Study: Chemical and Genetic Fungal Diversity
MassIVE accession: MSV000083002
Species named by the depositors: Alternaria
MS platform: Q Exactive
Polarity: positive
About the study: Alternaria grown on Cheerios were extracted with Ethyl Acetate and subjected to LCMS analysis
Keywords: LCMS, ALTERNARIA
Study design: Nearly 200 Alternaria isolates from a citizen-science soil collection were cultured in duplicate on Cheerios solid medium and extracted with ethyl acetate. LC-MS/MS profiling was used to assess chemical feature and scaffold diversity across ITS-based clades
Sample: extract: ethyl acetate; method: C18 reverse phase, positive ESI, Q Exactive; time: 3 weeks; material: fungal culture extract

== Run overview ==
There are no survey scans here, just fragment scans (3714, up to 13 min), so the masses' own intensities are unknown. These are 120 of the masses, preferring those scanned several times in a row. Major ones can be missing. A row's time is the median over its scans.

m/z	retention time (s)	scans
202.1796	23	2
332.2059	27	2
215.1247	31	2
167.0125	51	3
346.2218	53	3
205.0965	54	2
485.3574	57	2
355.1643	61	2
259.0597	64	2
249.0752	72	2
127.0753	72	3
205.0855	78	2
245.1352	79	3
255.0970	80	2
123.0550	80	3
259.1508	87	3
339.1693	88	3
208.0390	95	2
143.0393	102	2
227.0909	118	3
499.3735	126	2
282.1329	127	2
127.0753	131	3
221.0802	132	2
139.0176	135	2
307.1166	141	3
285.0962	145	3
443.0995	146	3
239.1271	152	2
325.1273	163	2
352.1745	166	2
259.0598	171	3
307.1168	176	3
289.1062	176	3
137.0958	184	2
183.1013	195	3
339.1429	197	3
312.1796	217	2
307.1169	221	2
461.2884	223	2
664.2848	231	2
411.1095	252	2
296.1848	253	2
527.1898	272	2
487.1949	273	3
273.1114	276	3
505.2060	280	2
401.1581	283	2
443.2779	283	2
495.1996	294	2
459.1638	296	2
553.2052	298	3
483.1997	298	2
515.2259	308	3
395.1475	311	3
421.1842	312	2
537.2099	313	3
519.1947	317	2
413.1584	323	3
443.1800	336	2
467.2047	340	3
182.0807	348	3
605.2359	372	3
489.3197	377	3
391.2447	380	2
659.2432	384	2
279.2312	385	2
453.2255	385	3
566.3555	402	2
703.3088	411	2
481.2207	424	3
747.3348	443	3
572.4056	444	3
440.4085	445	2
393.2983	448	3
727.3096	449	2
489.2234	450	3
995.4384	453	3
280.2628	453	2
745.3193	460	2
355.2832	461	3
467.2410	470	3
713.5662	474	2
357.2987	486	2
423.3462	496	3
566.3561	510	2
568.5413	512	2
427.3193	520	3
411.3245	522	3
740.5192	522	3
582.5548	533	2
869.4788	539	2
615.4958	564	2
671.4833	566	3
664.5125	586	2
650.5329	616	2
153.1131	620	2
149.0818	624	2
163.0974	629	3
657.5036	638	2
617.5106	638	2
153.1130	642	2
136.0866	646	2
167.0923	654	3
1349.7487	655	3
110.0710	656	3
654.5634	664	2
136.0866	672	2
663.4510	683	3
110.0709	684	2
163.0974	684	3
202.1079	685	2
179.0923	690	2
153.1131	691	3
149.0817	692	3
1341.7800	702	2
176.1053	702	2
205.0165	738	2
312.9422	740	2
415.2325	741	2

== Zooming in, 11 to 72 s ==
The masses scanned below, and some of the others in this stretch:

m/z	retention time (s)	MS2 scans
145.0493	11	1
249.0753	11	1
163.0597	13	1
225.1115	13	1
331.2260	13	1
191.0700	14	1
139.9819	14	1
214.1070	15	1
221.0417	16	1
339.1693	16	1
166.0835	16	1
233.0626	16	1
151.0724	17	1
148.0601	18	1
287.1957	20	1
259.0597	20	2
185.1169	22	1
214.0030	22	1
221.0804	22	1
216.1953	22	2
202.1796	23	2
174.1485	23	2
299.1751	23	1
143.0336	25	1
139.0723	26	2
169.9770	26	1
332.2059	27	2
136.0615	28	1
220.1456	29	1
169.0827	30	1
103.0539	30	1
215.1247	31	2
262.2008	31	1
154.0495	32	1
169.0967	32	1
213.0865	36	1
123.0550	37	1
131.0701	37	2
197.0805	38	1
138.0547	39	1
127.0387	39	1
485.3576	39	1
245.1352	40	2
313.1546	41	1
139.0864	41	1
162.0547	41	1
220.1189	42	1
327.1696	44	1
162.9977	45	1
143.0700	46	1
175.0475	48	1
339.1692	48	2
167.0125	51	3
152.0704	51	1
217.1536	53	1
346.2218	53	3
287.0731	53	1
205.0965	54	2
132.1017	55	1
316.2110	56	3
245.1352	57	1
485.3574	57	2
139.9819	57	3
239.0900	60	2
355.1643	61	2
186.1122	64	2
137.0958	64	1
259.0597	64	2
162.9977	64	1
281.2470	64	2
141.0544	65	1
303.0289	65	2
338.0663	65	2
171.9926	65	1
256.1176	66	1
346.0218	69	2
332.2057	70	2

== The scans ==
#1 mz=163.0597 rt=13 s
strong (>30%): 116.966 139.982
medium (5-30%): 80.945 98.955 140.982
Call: Tentative composition C6H11O5+. A better scan would help confirm this. Some main peaks are unassigned, so the spectrum may be mixed.

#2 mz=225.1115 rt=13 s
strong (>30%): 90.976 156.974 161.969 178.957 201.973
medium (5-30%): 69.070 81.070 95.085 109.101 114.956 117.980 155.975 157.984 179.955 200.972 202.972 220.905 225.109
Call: Likely formula C12H16O4 ([M+H]+, ion C12H17O4+). Some main peaks are unassigned, so the spectrum may be mixed.

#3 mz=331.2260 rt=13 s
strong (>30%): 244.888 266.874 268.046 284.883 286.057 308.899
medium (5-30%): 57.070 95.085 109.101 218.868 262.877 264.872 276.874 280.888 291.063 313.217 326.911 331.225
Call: Ion formula C21H31O3+; adduct and structure open. A better scan would help confirm this. Some main peaks are unassigned, so the spectrum may be mixed.

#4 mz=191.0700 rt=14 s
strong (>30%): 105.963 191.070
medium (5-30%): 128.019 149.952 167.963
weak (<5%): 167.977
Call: Tentative composition C11H11O3+. A better scan would help confirm this. Some main peaks are unassigned, so the spectrum may be mixed.

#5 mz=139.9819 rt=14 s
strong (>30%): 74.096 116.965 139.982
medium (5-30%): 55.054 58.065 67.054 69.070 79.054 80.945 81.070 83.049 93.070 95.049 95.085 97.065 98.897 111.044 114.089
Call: Likely inorganic or metal-containing ion. A better scan would help confirm this. Confidence 0.78.

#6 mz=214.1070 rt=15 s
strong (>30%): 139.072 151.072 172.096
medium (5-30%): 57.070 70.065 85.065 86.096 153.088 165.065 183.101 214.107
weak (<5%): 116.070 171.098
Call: Tentative composition C10H16NO4+.

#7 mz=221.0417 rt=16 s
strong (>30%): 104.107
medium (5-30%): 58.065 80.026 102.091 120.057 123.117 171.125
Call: Tentative composition C6H14KO6+. Another ion of the same compound would help confirm this. Some main peaks are unassigned, so the spectrum may be mixed.

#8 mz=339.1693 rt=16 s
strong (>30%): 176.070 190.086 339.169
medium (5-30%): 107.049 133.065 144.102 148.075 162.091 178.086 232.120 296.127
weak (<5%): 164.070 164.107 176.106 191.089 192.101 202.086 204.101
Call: Likely formula C20H22N2O3 ([M+H]+, ion C20H23N2O3+). Confidence 0.96.
Peak formulas, by exact mass:
  107.049 = C7H7O+
  133.065 = C9H9O+
  144.102 = C7H14NO2+
  148.075 = C9H10NO+
  162.091 = C10H12NO+
  164.070 = C9H10NO2+
  164.107 = C10H14NO+
  176.070 = C10H10NO2+
  176.106 = C11H14NO+
  178.086 = C10H12NO2+
  190.086 = C11H12NO2+
  192.101 = C11H14NO2+
  202.086 = C12H12NO2+
  204.101 = C12H14NO2+
  232.120 = C13H16N2O2+•
  296.127 = C18H18NO3+ (loss of C2H5N)
  339.169 = C20H23N2O3+ (precursor)

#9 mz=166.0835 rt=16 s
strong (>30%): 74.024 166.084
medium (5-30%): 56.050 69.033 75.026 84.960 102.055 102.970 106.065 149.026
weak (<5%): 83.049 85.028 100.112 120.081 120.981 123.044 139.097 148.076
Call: Likely formula C7H13NO2 ([M+Na]+, ion C7H13NNaO2+). Another ion of the same compound would help confirm this. Confidence 0.70.
Peak formulas, by exact mass:
  56.050 = C3H6N+
  69.033 = C4H5O+ (loss of C3H8NNaO)
  74.024 = C2H4NO2+ (loss of C5H9Na)
  83.049 = C5H7O+ (loss of C2H6NNaO)
  85.028 = C4H5O2+ (loss of C3H8NNa)
  102.055 = C4H8NO2+ (loss of C3H5Na)
  106.065 = C7H8N+
  166.084 = C7H13NNaO2+ (precursor)

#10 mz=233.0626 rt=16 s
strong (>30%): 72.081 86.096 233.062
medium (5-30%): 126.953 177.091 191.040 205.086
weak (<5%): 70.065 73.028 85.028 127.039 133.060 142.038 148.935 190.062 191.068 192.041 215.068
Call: Fragments with one fitting formula: 73.028 C3H5O2+, 70.065 C4H8N+.

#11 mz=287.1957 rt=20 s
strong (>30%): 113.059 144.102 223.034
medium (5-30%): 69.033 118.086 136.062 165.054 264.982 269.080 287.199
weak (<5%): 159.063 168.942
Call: Appears at about the same time as scan 9, and together they fit one molecule, C7H13NO2, as [M+Na]+ there and [2M+H]+ here. The ion is then C14H27N2O4+.
Peak formulas, by exact mass:
  69.033 = C4H5O+
  113.059 = C6H9O2+
  118.086 = C5H12NO2+
  144.102 = C7H14NO2+
  287.199 = C14H27N2O4+ (precursor)

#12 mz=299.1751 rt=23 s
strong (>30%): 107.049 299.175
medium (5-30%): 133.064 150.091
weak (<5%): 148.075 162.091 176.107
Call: Tentative composition C18H23N2O2+. Confidence 0.84.
Peak formulas, by exact mass:
  107.049 = C7H7O+
  133.064 = C9H9O+
  148.075 = C9H10NO+
  150.091 = C9H12NO+
  162.091 = C10H12NO+
  176.107 = C11H14NO+
  299.175 = C18H23N2O2+ (precursor)

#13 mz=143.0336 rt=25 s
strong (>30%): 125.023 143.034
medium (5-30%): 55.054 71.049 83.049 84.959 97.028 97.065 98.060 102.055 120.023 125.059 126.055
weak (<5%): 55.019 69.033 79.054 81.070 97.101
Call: Likely formula C6H6O4 ([M+H]+, ion C6H7O4+). Confidence 0.95.
Peak formulas, by exact mass:
  55.019 = C3H3O+ (loss of C3H4O3)
  55.054 = C4H7+ (loss of C2O4)
  69.033 = C4H5O+ (loss of C2H2O3)
  71.049 = C4H7O+ (loss of C2O3)
  97.028 = C5H5O2+ (loss of CH2O2)
  125.023 = C6H5O3+ (loss of H2O)
  143.034 = C6H7O4+ (precursor)
Chance of each structure for C6H6O4 [M+H]+:
  O=c1ccoc(CO)c1O (0.07)
  5-Hydroxymaltol, Cc1occ(O)c(=O)c1O (0.04)
  5-hydroxy-3-(hydroxymethyl)pyran-2-one, O=c1occ(O)cc1CO (0.04)
  3-hydroxy-5-(hydroxymethyl)pyran-4-one, O=c1c(O)cocc1CO (0.03)
  not listed (0.82)

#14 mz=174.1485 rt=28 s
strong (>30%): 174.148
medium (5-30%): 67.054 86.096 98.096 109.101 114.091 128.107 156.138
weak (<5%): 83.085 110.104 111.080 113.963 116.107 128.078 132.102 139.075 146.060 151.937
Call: Ion formula C9H20NO2+; adduct and structure open. Confidence 1.00.
Peak formulas, by exact mass:
  67.054 = C5H7+
  83.085 = C6H11+ (loss of C3H9NO2)
  109.101 = C8H13+
  111.080 = C7H11O+
  156.138 = C9H18NO+ (loss of H2O)
  174.148 = C9H20NO2+ (precursor)

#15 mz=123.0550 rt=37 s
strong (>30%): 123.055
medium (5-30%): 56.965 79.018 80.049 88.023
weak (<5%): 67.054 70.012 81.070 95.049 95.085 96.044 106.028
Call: Likely formula C6H6N2O ([M+H]+, ion C6H7N2O+). Confidence 0.94. Class: Pyridines and derivatives.
Peak formulas, by exact mass:
  67.054 = C5H7+ (loss of CN2O)
  79.018 = C5H3O+ (loss of CH4N2)
  80.049 = C5H6N+ (loss of HNCO)
  96.044 = C5H6NO+ (loss of HCN)
  106.028 = C6H4NO+ (loss of NH3)
  123.055 = C6H7N2O+ (precursor)
Chance of each structure for C6H6N2O [M+H]+:
  Nicotinamide, NC(=O)c1cccnc1 (0.20)
  not listed (0.80)

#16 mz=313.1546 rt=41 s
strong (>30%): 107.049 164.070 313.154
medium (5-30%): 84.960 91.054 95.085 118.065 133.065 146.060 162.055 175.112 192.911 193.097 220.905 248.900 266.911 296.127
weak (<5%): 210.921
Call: Likely formula C18H20N2O3 ([M+H]+, ion C18H21N2O3+). Confidence 0.93.
Peak formulas, by exact mass:
  91.054 = C7H7+
  95.085 = C7H11+
  107.049 = C7H7O+
  118.065 = C8H8N+
  133.065 = C9H9O+
  146.060 = C9H8NO+
  162.055 = C9H8NO2+
  164.070 = C9H10NO2+
  175.112 = C12H15O+
  193.097 = C10H13N2O2+
  296.127 = C18H18NO3+ (loss of NH3)
  313.154 = C18H21N2O3+ (precursor)

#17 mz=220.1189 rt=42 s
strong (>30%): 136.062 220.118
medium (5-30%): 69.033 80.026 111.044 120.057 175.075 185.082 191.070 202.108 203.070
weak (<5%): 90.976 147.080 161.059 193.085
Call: [M+H]+ of C10H13N5O; best candidate, uncertain: Zeatin, CC(=CCNc1nc[nH]c2ncnc1-2)CO. Confidence 0.64.
Peak formulas, by exact mass:
  69.033 = C4H5O+
  136.062 = C5H6N5+ (loss of C5H8O)
  185.082 = C10H9N4+ (loss of H2O + NH3)
  202.108 = C10H12N5+ (loss of H2O)
  220.118 = C10H14N5O+ (precursor)
Chance of each structure for C10H13N5O [M+H]+:
  Zeatin, CC(=CCNc1nc[nH]c2ncnc1-2)CO (0.64)
  not listed (0.36)

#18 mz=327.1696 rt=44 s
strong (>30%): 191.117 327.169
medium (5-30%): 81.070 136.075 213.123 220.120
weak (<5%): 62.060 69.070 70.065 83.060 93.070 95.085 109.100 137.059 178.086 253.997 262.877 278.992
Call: Likely formula C19H22N2O3 ([M+H]+, ion C19H23N2O3+). Confidence 0.84.
Peak formulas, by exact mass:
  62.060 = C2H8NO+
  69.070 = C5H9+
  70.065 = C4H8N+
  81.070 = C6H9+
  83.060 = C4H7N2+
  93.070 = C7H9+
  95.085 = C7H11+
  109.100 = C8H13+
  136.075 = C8H10NO+
  137.059 = C8H9O2+
  178.086 = C10H12NO2+
  191.117 = C11H15N2O+
  213.123 = C10H17N2O3+
  220.120 = C12H16N2O2+•
  327.169 = C19H23N2O3+ (precursor)
Chance of each structure for C19H24N2O4 [M+H-H2O]+:
  COc1ccccc1N1CCN(CC(O)c2ccc(O)c(O)c2)CC1 (0.10)
  not listed (0.90)

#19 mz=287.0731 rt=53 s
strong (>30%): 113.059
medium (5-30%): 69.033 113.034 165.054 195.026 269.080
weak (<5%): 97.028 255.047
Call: Tentative composition C10H16NaO8+. Another ion of the same compound would help confirm this. Confidence 0.77.
Peak formulas, by exact mass:
  69.033 = C4H5O+
  97.028 = C5H5O2+
  113.059 = C6H9O2+
  165.054 = C9H9O3+
  195.026 = C7H8NaO5+ (loss of C3H8O3)
  255.047 = C9H12NaO7+ (loss of CH4O)

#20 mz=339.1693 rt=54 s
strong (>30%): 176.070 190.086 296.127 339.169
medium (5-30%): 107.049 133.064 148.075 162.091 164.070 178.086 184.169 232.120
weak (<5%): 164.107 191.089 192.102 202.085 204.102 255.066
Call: Likely formula C20H22N2O3 ([M+H]+, ion C20H23N2O3+). Confidence 0.95.
Peak formulas, by exact mass:
  107.049 = C7H7O+
  133.064 = C9H9O+
  148.075 = C9H10NO+
  162.091 = C10H12NO+
  164.070 = C9H10NO2+
  164.107 = C10H14NO+
  176.070 = C10H10NO2+
  178.086 = C10H12NO2+
  190.086 = C11H12NO2+
  192.102 = C11H14NO2+
  202.085 = C12H12NO2+
  204.102 = C12H14NO2+
  232.120 = C13H16N2O2+•
  296.127 = C18H18NO3+ (loss of C2H5N)
  339.169 = C20H23N2O3+ (precursor)

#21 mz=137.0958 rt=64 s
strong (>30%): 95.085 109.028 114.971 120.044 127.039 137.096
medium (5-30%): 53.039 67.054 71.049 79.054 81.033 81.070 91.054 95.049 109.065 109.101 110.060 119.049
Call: Ion formula C9H13O+; adduct and structure open.

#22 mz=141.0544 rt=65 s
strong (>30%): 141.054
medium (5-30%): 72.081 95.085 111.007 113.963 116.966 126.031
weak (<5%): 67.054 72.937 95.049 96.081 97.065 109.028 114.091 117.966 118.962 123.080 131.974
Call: Likely formula C7H8O3 ([M+H]+, ion C7H9O3+).

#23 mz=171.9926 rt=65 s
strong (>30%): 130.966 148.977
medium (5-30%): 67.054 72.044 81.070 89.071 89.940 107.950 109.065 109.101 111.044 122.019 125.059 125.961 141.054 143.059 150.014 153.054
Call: Likely inorganic or metal-containing ion. Confidence 0.80.

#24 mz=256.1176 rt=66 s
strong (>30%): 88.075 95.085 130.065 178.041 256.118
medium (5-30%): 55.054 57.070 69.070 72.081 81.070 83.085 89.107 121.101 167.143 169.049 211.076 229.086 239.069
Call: Tentative composition C12H18NO5+. A better scan would help confirm this. Confidence 0.84.
Peak formulas, by exact mass:
  55.054 = C4H7+
  57.070 = C4H9+
  69.070 = C5H9+
  72.081 = C4H10N+
  81.070 = C6H9+
  83.085 = C6H11+
  88.075 = C4H10NO+
  95.085 = C7H11+
  121.101 = C9H13+
  130.065 = C9H8N+
  169.049 = C8H9O4+ (loss of C4H9NO)
  256.118 = C12H18NO5+ (precursor)

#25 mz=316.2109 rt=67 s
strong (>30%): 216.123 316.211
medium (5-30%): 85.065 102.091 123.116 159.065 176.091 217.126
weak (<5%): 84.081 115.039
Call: [M+H]+ of C16H29NO5; best candidate, uncertain: COC(=O)CCC(=O)OCCN1C(C)(C)CC(O)CC1(C)C. Confidence 0.66.
Peak formulas, by exact mass:
  84.081 = C5H10N+
  85.065 = C5H9O+
  102.091 = C5H12NO+
  115.039 = C5H7O3+
  123.116 = C9H15+
  159.065 = C7H11O4+
  176.091 = C7H14NO4+
  216.123 = C10H18NO4+
  316.211 = C16H30NO5+ (precursor)
Chance of each structure for C16H29NO5 [M+H]+:
  COC(=O)CCC(=O)OCCN1C(C)(C)CC(O)CC1(C)C (0.66)
  C=C(CC(=O)OC)OOCCN1C(C)(C)CC(O)CC1(C)C (0.06)
  COC(=O)CCC(=O)OCCN1C(C)(C)CCC(O)C1(C)C (0.03)
  not listed (0.25)

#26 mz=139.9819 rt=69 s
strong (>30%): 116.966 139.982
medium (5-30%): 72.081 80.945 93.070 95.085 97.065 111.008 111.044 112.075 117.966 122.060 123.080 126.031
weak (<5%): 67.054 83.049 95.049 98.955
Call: Unassigned.

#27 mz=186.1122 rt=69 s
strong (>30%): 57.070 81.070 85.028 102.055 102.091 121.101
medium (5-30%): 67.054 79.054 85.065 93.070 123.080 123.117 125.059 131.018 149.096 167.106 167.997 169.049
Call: Likely formula C9H15NO3 ([M+H]+, ion C9H16NO3+). Confidence 0.81.
Peak formulas, by exact mass:
  57.070 = C4H9+
  67.054 = C5H7+
  79.054 = C6H7+
  81.070 = C6H9+
  85.028 = C4H5O2+
  85.065 = C5H9O+
  93.070 = C7H9+ (loss of C2H7NO3)
  102.055 = C4H8NO2+ (loss of C5H8O)
  102.091 = C5H12NO+ (loss of C4H4O2)
  123.080 = C8H11O+ (loss of CH5NO2)
  125.059 = C7H9O2+ (loss of C2H7NO)
Chance of each structure for C9H15NO3 [M+H]+:
  CC(=O)CC(=O)NC(=O)CC(C)C (in silico) (0.07)
  2-methyl-N-(3-oxobutanoyl)butanamide, CCC(C)C(=O)NC(=O)CC(C)=O (0.06)
  N-(3-oxobutanoyl)pentanamide, CCCCC(=O)NC(=O)CC(C)=O (0.04)
  not listed (0.83)

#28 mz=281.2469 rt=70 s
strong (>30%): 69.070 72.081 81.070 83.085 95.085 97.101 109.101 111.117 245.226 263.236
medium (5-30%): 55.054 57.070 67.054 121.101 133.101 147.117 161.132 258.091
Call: Ion formula C18H33O2+; adduct and structure open. Confidence 1.00. Class: Fatty Acyls.
Peak formulas, by exact mass:
  55.054 = C4H7+
  57.070 = C4H9+
  67.054 = C5H7+
  69.070 = C5H9+
  81.070 = C6H9+
  83.085 = C6H11+
  95.085 = C7H11+
  97.101 = C7H13+
  109.101 = C8H13+
  111.117 = C8H15+
  121.101 = C9H13+
  133.101 = C10H13+
  147.117 = C11H15+
  245.226 = C18H29+ (loss of 2 H2O)
  263.236 = C18H31O+ (loss of H2O)

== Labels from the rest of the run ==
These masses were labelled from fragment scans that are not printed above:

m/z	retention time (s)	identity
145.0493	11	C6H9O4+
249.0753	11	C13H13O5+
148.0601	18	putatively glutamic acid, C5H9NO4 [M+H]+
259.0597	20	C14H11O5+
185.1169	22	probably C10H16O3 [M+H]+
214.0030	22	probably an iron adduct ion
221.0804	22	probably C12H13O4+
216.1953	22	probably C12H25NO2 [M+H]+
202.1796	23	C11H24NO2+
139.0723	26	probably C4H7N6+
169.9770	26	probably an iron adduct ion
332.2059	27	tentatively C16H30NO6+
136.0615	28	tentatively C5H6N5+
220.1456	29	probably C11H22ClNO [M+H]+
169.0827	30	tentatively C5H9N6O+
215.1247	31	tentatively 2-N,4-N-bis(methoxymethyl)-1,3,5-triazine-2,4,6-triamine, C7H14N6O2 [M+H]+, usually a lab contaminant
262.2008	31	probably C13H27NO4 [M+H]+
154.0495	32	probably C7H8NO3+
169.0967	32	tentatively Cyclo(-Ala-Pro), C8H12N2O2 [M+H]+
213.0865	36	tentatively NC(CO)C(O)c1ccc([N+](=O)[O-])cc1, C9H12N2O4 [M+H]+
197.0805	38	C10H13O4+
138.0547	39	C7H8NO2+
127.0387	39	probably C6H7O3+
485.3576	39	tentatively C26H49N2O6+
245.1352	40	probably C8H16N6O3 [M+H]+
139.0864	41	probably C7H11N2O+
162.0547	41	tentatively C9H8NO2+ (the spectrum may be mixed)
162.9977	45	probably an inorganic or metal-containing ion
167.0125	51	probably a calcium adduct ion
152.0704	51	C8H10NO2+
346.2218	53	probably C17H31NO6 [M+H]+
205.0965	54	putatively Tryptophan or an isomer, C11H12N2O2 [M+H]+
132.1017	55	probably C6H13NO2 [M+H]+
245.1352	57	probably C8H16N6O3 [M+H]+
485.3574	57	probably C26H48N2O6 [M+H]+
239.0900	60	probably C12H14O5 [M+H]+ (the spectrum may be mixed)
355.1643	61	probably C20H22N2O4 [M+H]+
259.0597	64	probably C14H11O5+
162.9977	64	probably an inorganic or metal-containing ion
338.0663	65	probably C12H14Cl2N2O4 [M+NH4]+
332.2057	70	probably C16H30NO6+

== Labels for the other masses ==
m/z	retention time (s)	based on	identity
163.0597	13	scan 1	tentatively C6H11O5+ (the spectrum may be mixed)
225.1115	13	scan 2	probably C12H16O4 [M+H]+ (the spectrum may be mixed)
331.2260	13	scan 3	probably C21H31O3+ (the spectrum may be mixed)
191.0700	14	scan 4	tentatively C11H11O3+ (the spectrum may be mixed)
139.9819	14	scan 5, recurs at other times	probably an inorganic or metal-containing ion (perhaps background, or a peak's tail)
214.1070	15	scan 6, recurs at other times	tentatively C10H16NO4+ (perhaps background, or a peak's tail)
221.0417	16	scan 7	tentatively C6H14KO6+ (the spectrum may be mixed)
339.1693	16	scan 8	probably C20H22N2O3 [M+H]+
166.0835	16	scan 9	probably C7H13NO2 [M+Na]+
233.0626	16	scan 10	unassigned
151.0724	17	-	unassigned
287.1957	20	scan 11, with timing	probably [2M+H]+ of the molecule that gives 166.0835 (C7H13NO2)
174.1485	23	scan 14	C9H20NO2+
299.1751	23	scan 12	tentatively C18H23N2O2+
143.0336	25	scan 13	probably C6H6O4 [M+H]+
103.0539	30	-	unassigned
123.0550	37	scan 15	probably C6H6N2O [M+H]+
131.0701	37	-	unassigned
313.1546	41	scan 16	probably C18H20N2O3 [M+H]+
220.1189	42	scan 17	tentatively Zeatin, C10H13N5O [M+H]+
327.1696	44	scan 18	probably C19H22N2O3 [M+H]+
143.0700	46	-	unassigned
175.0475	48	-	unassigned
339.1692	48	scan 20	probably C20H22N2O3 [M+H]+
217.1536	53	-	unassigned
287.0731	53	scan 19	tentatively C10H16NaO8+
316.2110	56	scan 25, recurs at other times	tentatively COC(=O)CCC(=O)OCCN1C(C)(C)CC(O)CC1(C)C, C16H29NO5 [M+H]+, usually a lab contaminant (perhaps background, or a peak's tail)
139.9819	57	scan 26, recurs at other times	unassigned (perhaps background, or a peak's tail)
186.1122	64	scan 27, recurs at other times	probably C9H15NO3 [M+H]+ (perhaps background, or a peak's tail)
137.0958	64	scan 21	probably C9H13O+
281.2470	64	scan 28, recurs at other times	C18H33O2+ (perhaps background, or a peak's tail)
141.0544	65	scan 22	probably C7H8O3 [M+H]+
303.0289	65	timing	probably [M+H-H2O]+ of the molecule that gives 338.0663 (C12H14Cl2N2O4)
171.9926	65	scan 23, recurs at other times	probably an inorganic or metal-containing ion (perhaps background, or a peak's tail)
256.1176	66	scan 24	tentatively C12H18NO5+
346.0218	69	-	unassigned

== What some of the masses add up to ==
- At 16 s, 2 masses probably come from one molecule, C7H13NO2: 166.0835 [M+Na]+ and 287.1957 [2M+H]+.
- At 65 s, 2 masses probably come from one molecule, C12H14Cl2N2O4: 338.0663 [M+NH4]+ and 303.0289 [M+H-H2O]+.